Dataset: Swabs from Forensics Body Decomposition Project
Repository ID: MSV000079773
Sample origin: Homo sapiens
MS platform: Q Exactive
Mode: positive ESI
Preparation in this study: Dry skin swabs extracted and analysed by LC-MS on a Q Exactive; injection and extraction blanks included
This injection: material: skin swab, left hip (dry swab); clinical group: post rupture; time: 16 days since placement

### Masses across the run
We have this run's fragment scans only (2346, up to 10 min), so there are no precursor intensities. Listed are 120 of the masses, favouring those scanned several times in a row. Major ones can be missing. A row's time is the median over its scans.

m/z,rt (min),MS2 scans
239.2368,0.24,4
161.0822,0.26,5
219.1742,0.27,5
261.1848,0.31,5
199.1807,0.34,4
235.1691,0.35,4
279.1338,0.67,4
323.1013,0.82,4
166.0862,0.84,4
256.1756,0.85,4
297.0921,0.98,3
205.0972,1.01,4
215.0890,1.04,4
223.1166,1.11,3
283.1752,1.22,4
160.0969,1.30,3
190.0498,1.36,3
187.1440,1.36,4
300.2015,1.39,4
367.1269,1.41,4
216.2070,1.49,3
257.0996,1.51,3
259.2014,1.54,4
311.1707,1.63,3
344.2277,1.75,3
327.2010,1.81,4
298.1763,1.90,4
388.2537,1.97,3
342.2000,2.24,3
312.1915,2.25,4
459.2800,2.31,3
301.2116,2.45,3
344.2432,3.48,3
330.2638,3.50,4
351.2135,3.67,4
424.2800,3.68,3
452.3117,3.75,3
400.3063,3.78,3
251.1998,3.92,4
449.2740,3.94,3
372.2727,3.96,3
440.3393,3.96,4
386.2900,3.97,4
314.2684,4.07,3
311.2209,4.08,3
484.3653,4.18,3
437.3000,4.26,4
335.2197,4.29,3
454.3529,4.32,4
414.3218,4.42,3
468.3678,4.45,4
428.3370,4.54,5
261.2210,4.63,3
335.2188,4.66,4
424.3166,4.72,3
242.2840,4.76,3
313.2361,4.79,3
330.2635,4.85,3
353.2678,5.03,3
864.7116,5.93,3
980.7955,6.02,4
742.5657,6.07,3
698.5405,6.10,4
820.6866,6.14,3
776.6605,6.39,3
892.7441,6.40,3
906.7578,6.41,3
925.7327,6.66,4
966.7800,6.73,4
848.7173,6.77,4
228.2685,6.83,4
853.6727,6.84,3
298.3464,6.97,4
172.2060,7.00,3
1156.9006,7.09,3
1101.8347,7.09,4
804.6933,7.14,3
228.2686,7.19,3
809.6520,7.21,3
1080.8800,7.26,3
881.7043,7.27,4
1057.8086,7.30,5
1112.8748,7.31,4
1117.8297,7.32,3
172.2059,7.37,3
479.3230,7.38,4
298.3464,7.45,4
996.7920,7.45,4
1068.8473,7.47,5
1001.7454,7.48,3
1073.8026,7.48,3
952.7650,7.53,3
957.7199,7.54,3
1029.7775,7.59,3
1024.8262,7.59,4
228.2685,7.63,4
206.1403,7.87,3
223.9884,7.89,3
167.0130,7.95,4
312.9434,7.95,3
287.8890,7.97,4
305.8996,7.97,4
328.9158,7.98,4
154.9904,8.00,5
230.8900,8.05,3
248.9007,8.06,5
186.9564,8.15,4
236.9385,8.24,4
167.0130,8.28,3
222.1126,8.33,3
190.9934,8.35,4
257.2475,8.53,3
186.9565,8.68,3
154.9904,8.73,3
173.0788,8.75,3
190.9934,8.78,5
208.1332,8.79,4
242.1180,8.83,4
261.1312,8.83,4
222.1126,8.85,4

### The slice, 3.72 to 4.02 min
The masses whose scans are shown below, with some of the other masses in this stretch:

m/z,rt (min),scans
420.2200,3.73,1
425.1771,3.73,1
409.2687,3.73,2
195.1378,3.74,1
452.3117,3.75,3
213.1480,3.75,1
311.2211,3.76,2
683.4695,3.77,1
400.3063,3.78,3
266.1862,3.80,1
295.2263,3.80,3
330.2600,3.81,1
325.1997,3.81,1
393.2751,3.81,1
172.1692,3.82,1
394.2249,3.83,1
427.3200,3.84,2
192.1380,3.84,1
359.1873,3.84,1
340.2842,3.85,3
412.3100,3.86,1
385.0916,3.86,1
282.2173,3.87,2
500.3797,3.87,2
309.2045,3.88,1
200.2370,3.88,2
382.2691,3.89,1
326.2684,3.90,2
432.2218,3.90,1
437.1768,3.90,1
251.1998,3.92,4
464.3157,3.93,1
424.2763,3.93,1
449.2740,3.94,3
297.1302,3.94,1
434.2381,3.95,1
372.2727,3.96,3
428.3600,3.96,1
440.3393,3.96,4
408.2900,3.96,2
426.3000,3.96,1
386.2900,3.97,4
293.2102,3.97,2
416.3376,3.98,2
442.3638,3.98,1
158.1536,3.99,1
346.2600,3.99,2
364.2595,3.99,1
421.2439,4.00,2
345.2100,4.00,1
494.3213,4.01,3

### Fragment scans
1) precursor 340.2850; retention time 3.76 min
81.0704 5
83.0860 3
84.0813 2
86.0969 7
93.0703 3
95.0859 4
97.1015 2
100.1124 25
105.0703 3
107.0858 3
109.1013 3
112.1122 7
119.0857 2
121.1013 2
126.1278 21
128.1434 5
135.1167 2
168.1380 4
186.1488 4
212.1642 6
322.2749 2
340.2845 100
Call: Tentative composition C20H38NO3+. Estimated probability 0.69.
Peak formulas, by exact mass: m/z 81.0704 C6H9+; m/z 83.0860 C6H11+; m/z 84.0813 C5H10N+; m/z 86.0969 C5H12N+; m/z 93.0703 C7H9+; m/z 95.0859 C7H11+; m/z 97.1015 C7H13+; m/z 100.1124 C6H14N+; m/z 105.0703 C8H9+; m/z 107.0858 C8H11+; m/z 109.1013 C8H13+; m/z 112.1122 C7H14N+; m/z 119.0857 C9H11+; m/z 121.1013 C9H13+; m/z 126.1278 C8H16N+; m/z 128.1434 C8H18N+; m/z 135.1167 C10H15+; m/z 168.1380 C10H18NO+ (C10H20O2 lost); m/z 186.1488 C10H20NO2+ (C10H18O lost); m/z 212.1642 C12H22NO2+ (C8H16O lost); m/z 322.2749 C20H36NO2+ (H2O lost); m/z 340.2845 C20H38NO3+ (precursor)

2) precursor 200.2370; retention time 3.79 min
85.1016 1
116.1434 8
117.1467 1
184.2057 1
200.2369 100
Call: Composition C13H30N+; not identified further. Estimated probability 1.00. Class: Organonitrogen compounds.
Peak formulas, by exact mass: m/z 85.1016 C6H13+ (C7H17N lost); m/z 116.1434 C7H18N+ (C6H12 lost); m/z 184.2057 C12H26N+ (CH4 lost); m/z 200.2369 C13H30N+ (precursor)

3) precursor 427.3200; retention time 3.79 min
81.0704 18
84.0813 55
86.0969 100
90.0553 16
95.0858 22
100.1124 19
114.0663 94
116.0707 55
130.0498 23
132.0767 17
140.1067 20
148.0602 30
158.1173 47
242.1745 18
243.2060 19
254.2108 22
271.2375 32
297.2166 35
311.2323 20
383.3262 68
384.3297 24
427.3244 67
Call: By mass alone: 130.0498 C5H8NO3+, 116.0707 C5H10NO2+, 100.1124 C6H14N+, 95.0858 C7H11+, 90.0553 C3H8NO2+, 86.0969 C5H12N+, 84.0813 C5H10N+, 81.0704 C6H9+.

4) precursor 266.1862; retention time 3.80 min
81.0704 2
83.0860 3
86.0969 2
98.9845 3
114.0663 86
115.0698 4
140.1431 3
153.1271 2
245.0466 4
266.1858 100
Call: Tentative composition C14H24N3O2+. The call may need more than this one scan. Estimated probability 0.54.
Peak formulas, by exact mass: m/z 114.0663 C4H8N3O+ (C10H16O lost); m/z 266.1858 C14H24N3O2+ (precursor)

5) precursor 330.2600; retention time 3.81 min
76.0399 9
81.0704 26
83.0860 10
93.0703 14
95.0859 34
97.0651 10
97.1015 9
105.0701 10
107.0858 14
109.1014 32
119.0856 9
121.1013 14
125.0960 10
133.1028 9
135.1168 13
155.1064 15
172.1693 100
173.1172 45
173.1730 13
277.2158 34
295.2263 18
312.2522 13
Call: By mass alone: 121.1013 C9H13+, 119.0856 C9H11+, 109.1014 C8H13+, 107.0858 C8H11+, 105.0701 C8H9+, 97.1015 C7H13+, 97.0651 C6H9O+, 95.0859 C7H11+, 93.0703 C7H9+, 83.0860 C6H11+, 81.0704 C6H9+, 76.0399 C2H6NO2+.

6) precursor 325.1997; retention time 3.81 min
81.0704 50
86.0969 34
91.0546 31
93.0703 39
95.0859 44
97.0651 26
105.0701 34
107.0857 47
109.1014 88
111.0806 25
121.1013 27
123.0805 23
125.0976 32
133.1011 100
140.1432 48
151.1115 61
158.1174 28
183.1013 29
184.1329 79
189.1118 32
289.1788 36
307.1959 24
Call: Mass differences fit 2 H2O to 289.1788. By mass alone: 140.1432 C9H18N+, 133.1011 C10H13+, 121.1013 C9H13+, 109.1014 C8H13+, 107.0857 C8H11+, 105.0701 C8H9+, 97.0651 C6H9O+, 95.0859 C7H11+, 93.0703 C7H9+, 91.0546 C7H7+, 86.0969 C5H12N+, 81.0704 C6H9+.

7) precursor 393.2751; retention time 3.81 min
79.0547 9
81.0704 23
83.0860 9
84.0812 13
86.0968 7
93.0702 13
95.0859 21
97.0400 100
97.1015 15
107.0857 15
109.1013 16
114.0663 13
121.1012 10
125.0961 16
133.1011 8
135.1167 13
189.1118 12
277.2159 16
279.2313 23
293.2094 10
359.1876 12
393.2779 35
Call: Ranked ion formulas (unconfirmed): C22H37N2O4+, score 0.90. Top candidate: [M+H]+ of C22H36N2O4. If C22H37N2O4+: assigned ions: 279.2313 C18H31O2+, 277.2159 C18H29O2+, 189.1118 C9H17O4+, 135.1167 C10H15+, 133.1011 C10H13+, 125.0961 C8H13O+, 121.1012 C9H13+, 109.1013 C8H13+, 107.0857 C8H11+, 97.1015 C7H13+, 97.0400 C4H5N2O+, 95.0859 C7H11+, 93.0702 C7H9+, 86.0968 C5H12N+, 84.0812 C5H10N+, 83.0860 C6H11+, 81.0704 C6H9+, 79.0547 C6H7+.

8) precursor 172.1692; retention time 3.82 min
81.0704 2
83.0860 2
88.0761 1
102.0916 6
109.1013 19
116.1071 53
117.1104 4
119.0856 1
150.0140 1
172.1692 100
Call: Composition C10H22NO+; not identified further. Estimated probability 1.00.
Peak formulas, by exact mass: m/z 102.0916 C5H12NO+ (C5H10 lost); m/z 109.1013 C8H13+; m/z 116.1071 C6H14NO+ (C4H8 lost); m/z 172.1692 C10H22NO+ (precursor)

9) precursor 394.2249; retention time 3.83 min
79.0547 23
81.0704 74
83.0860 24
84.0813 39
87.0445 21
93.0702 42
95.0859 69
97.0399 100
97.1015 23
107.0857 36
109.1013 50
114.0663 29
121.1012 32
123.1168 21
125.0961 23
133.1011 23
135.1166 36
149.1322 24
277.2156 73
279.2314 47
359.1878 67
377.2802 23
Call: Composition C18H36NO6S+; not identified further. Estimated probability 0.97.
Peak formulas, by exact mass: m/z 79.0547 C6H7+; m/z 81.0704 C6H9+; m/z 83.0860 C6H11+; m/z 87.0445 C4H7O2+; m/z 93.0702 C7H9+; m/z 95.0859 C7H11+; m/z 97.1015 C7H13+; m/z 107.0857 C8H11+; m/z 109.1013 C8H13+; m/z 121.1012 C9H13+; m/z 123.1168 C9H15+; m/z 125.0961 C8H13O+; m/z 133.1011 C10H13+; m/z 135.1166 C10H15+; m/z 149.1322 C11H17+; m/z 359.1878 C18H31O5S+ (H2O + NH3 lost)

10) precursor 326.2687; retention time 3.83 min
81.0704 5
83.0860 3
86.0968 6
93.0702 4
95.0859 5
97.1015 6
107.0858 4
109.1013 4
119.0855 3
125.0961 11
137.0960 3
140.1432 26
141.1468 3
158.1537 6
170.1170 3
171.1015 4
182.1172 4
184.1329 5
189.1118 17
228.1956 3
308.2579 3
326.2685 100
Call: Composition C19H36NO3+; not identified further. Estimated probability 0.97.
Peak formulas, by exact mass: m/z 81.0704 C6H9+; m/z 83.0860 C6H11+; m/z 86.0968 C5H12N+; m/z 93.0702 C7H9+; m/z 95.0859 C7H11+; m/z 97.1015 C7H13+; m/z 107.0858 C8H11+; m/z 109.1013 C8H13+; m/z 119.0855 C9H11+; m/z 125.0961 C8H13O+; m/z 137.0960 C9H13O+ (C10H23NO2 lost); m/z 140.1432 C9H18N+ (C10H18O3 lost); m/z 158.1537 C9H20NO+ (C10H16O2 lost); m/z 170.1170 C9H16NO2+ (C10H20O lost); m/z 171.1015 C9H15O3+ (C10H21N lost); m/z 182.1172 C10H16NO2+ (C9H20O lost); m/z 184.1329 C10H18NO2+ (C9H18O lost); m/z 228.1956 C13H26NO2+ (C6H10O lost); m/z 308.2579 C19H34NO2+ (H2O lost); m/z 326.2685 C19H36NO3+ (precursor)

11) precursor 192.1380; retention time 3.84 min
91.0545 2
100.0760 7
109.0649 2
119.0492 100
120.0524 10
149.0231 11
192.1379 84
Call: Composition C12H18NO+; not identified further. Estimated probability 1.00.
Peak formulas, by exact mass: m/z 100.0760 C5H10NO+ (C7H8 lost); m/z 119.0492 C8H7O+ (C4H11N lost); m/z 192.1379 C12H18NO+ (precursor)

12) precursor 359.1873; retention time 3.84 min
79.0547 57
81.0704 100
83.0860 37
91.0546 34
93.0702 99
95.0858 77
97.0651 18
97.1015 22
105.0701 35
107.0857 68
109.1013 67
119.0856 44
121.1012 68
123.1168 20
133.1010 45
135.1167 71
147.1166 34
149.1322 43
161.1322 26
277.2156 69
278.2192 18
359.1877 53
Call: By mass alone: 161.1322 C12H17+, 149.1322 C11H17+, 147.1166 C11H15+, 135.1167 C10H15+, 133.1010 C10H13+, 123.1168 C9H15+, 121.1012 C9H13+, 119.0856 C9H11+, 109.1013 C8H13+, 107.0857 C8H11+, 105.0701 C8H9+, 97.1015 C7H13+, 97.0651 C6H9O+, 95.0858 C7H11+, 93.0702 C7H9+, 91.0546 C7H7+, 83.0860 C6H11+, 81.0704 C6H9+, 79.0547 C6H7+. Ranked ion formulas (unconfirmed): C18H31O5S+, score 0.14; C21H28ClN2O+, score 0.09.

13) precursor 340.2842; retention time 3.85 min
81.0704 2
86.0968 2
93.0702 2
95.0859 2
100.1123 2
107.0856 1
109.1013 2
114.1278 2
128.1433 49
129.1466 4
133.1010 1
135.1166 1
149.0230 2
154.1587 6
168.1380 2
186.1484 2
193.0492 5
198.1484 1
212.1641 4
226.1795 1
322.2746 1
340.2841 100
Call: Composition C20H38NO3+; not identified further. Estimated probability 0.99.
Peak formulas, by exact mass: m/z 81.0704 C6H9+; m/z 95.0859 C7H11+; m/z 100.1123 C6H14N+; m/z 128.1433 C8H18N+; m/z 154.1587 C10H20N+ (C10H18O3 lost); m/z 212.1641 C12H22NO2+ (C8H16O lost); m/z 340.2841 C20H38NO3+ (precursor)

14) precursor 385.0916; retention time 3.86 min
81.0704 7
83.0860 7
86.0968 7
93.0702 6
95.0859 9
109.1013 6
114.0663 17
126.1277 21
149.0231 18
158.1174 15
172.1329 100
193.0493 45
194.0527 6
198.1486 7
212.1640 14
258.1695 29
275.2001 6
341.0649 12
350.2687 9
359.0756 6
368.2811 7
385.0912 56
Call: Composition C20H17O8+; not identified further. This scan alone may not settle the call. Much of the strong signal is not assigned to this ion.

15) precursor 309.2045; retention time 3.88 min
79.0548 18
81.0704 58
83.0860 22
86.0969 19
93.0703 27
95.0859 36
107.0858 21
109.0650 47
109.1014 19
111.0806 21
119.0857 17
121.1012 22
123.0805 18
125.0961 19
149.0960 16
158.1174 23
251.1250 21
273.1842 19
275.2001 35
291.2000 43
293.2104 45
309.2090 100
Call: Mass differences fit 2 H2O to 273.1842. By mass alone: 121.1012 C9H13+, 119.0857 C9H11+, 109.1014 C8H13+, 109.0650 C7H9O+, 107.0858 C8H11+, 95.0859 C7H11+, 93.0703 C7H9+, 86.0969 C5H12N+, 83.0860 C6H11+, 81.0704 C6H9+, 79.0548 C6H7+.

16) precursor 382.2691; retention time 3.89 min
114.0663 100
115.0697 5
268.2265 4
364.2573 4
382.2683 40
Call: Formula C20H35N3O4 ([M+H]+), rings plus double bonds: 5. No structure assigned.
Peak formulas, by exact mass: m/z 114.0663 C4H8N3O+; m/z 268.2265 C16H30NO2+ (C4H6N2O2 lost); m/z 382.2683 C20H36N3O4+ (precursor)

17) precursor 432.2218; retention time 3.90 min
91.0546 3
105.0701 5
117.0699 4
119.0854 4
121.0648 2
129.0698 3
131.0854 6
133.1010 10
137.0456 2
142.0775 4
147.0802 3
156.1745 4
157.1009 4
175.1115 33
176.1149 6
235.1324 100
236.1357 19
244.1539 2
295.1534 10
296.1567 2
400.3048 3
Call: C20H34NO9+; most likely C20H30O9 as [M+NH4]+. No structure assigned. Estimated probability 0.99. Class: Carboxylic acids and derivatives.
Peak formulas, by exact mass: m/z 105.0701 C8H9+; m/z 117.0699 C9H9+; m/z 131.0854 C10H11+; m/z 133.1010 C10H13+; m/z 157.1009 C12H13+; m/z 175.1115 C12H15O+; m/z 235.1324 C14H19O3+ (C6H15NO6 lost); m/z 295.1534 C16H23O5+ (C4H11NO4 lost)

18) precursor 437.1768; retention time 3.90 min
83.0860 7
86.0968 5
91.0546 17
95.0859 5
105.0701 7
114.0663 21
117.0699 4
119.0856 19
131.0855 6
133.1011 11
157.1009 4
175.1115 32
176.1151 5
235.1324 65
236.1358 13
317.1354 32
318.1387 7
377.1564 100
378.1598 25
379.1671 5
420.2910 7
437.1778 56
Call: Appears at about the same time as scan 17, and the two masses fit one molecule, C20H30O9, as [M+NH4]+ there and [M+Na]+ here. That would make the ion C20H30NaO9+.
Possible structures for C20H30O9 [M+Na]+ (probability): C=C(CCOC(C)=O)CC1CC(OC(C)=O)C(OC(C)=O)C(CCOC(C)=O)O1, p=0.11; CC(=O)OC(C)CC(CC(CC1CC2CC(CC(=O)O2)O1)OC(C)=O)OC(C)=O (in silico), p=0.09; CC(=O)OC(C)CC(CC(CC1CC(OC(C)=O)C=CO1)OC(C)=O)OC(C)=O (in silico), p=0.05; C=CC(CC(COC(C)=O)OC(C)=O)OC(C=C)CC(COC(C)=O)OC(C)=O, p=0.04; none of these, p=0.71
Peak formulas, by exact mass: m/z 83.0860 C6H11+; m/z 91.0546 C7H7+; m/z 95.0859 C7H11+; m/z 105.0701 C8H9+; m/z 117.0699 C9H9+; m/z 119.0856 C9H11+; m/z 131.0855 C10H11+; m/z 133.1011 C10H13+; m/z 157.1009 C12H13+; m/z 175.1115 C12H15O+; m/z 235.1324 C14H19O3+; m/z 317.1354 C16H22NaO5+ (C4H8O4 lost); m/z 377.1564 C18H26NaO7+ (C2H4O2 lost); m/z 437.1778 C20H30NaO9+ (precursor)

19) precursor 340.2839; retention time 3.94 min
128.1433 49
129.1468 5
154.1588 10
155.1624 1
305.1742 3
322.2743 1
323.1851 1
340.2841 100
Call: Composition C20H38NO3+; not identified further. Estimated probability 0.99.
Peak formulas, by exact mass: m/z 128.1433 C8H18N+; m/z 154.1588 C10H20N+ (C10H18O3 lost); m/z 340.2841 C20H38NO3+ (precursor)

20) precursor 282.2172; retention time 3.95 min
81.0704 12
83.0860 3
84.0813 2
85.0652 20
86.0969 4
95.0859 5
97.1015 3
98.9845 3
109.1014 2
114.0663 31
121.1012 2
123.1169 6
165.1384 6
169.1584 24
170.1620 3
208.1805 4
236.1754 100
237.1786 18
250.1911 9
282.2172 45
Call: Mass differences fit C2H6O to 236.1754. By mass alone: 165.1384 C10H17N2+, 123.1169 C9H15+, 95.0859 C7H11+, 85.0652 C5H9O+, 81.0704 C6H9+. Ranked ion formulas (unconfirmed): C15H28N3O2+, score 0.32.

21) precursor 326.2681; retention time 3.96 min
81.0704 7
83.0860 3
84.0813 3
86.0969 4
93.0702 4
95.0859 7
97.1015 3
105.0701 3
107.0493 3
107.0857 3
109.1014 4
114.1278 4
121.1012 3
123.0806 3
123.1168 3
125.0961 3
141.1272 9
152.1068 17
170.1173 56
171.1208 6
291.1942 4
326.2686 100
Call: Composition C19H36NO3+; not identified further. Estimated probability 0.99.
Peak formulas, by exact mass: m/z 81.0704 C6H9+; m/z 83.0860 C6H11+; m/z 93.0702 C7H9+; m/z 95.0859 C7H11+; m/z 97.1015 C7H13+; m/z 105.0701 C8H9+; m/z 107.0493 C7H7O+; m/z 107.0857 C8H11+; m/z 109.1014 C8H13+; m/z 121.1012 C9H13+; m/z 123.0806 C8H11O+; m/z 123.1168 C9H15+; m/z 125.0961 C8H13O+; m/z 141.1272 C9H17O+ (C10H19NO2 lost); m/z 152.1068 C9H14NO+ (C10H22O2 lost); m/z 170.1173 C9H16NO2+ (C10H20O lost); m/z 326.2686 C19H36NO3+ (precursor)

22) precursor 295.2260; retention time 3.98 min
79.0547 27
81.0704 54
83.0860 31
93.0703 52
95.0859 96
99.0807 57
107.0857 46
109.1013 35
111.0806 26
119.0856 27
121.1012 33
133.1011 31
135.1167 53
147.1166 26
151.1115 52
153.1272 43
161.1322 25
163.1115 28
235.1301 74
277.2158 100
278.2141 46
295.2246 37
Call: Composition C18H31O3+; not identified further. Estimated probability 1.00.
Peak formulas, by exact mass: m/z 79.0547 C6H7+; m/z 81.0704 C6H9+; m/z 83.0860 C6H11+; m/z 93.0703 C7H9+; m/z 95.0859 C7H11+; m/z 99.0807 C6H11O+ (C12H20O2 lost); m/z 107.0857 C8H11+ (C10H20O3 lost); m/z 109.1013 C8H13+ (C10H18O3 lost); m/z 111.0806 C7H11O+ (C11H20O2 lost); m/z 119.0856 C9H11+ (C9H20O3 lost); m/z 121.1012 C9H13+ (C9H18O3 lost); m/z 133.1011 C10H13+ (C8H18O3 lost); m/z 135.1167 C10H15+ (C8H16O3 lost); m/z 147.1166 C11H15+ (C7H16O3 lost); m/z 151.1115 C10H15O+ (C8H16O2 lost); m/z 153.1272 C10H17O+ (C8H14O2 lost); m/z 161.1322 C12H17+ (C6H14O3 lost); m/z 163.1115 C11H15O+ (C7H16O2 lost); m/z 277.2158 C18H29O2+ (H2O lost); m/z 295.2246 C18H31O3+ (precursor)

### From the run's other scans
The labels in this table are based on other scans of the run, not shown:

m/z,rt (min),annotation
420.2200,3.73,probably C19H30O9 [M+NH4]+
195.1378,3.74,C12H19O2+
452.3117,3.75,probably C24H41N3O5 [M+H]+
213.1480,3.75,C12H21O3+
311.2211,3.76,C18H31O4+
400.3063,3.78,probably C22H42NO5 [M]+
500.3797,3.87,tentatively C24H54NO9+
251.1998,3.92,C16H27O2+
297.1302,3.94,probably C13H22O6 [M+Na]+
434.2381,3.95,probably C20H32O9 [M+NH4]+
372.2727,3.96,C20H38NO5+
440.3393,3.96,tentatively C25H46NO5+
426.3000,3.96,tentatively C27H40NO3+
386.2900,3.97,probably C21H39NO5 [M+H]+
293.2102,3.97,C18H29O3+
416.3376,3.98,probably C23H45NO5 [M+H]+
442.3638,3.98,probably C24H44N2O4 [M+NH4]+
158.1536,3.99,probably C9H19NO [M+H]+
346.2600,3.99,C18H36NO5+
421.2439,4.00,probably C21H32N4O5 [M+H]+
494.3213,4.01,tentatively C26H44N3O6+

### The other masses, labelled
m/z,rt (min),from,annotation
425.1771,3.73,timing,probably [M+Na]+ of the molecule that gives 420.2200 (C19H30O9)
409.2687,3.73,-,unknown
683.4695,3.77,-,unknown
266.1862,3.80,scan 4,tentatively C14H24N3O2+
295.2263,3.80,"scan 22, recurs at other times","C18H31O3+ (perhaps background, or a peak's tail)"
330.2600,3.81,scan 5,unknown
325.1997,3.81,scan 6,unknown
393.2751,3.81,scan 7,unknown
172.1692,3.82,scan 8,C10H22NO+
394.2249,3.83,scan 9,C18H36NO6S+
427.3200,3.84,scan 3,unknown
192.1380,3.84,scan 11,C12H18NO+
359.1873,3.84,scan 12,unknown
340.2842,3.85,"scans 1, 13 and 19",tentatively C20H38NO3+
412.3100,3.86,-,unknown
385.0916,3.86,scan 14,probably C20H17O8+ (the spectrum may be mixed)
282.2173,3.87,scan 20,unknown
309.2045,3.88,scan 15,unknown
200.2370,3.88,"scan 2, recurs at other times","C13H30N+ (perhaps background, or a peak's tail)"
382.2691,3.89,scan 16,probably C20H35N3O4 [M+H]+
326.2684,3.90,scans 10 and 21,C19H36NO3+
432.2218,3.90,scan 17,probably C20H30O9 [M+NH4]+
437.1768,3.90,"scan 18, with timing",probably [M+Na]+ of the molecule that gives 432.2218 (C20H30O9)
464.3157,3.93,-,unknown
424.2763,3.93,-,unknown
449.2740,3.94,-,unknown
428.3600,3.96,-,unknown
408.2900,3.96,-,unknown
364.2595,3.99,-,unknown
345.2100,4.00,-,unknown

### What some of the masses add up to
- At 3.73 min, 2 masses probably come from one molecule, C19H30O9: 420.2200 [M+NH4]+ and 425.1771 [M+Na]+.
- At 3.90 min, 2 masses probably come from one molecule, C20H30O9: 432.2218 [M+NH4]+ and 437.1768 [M+Na]+.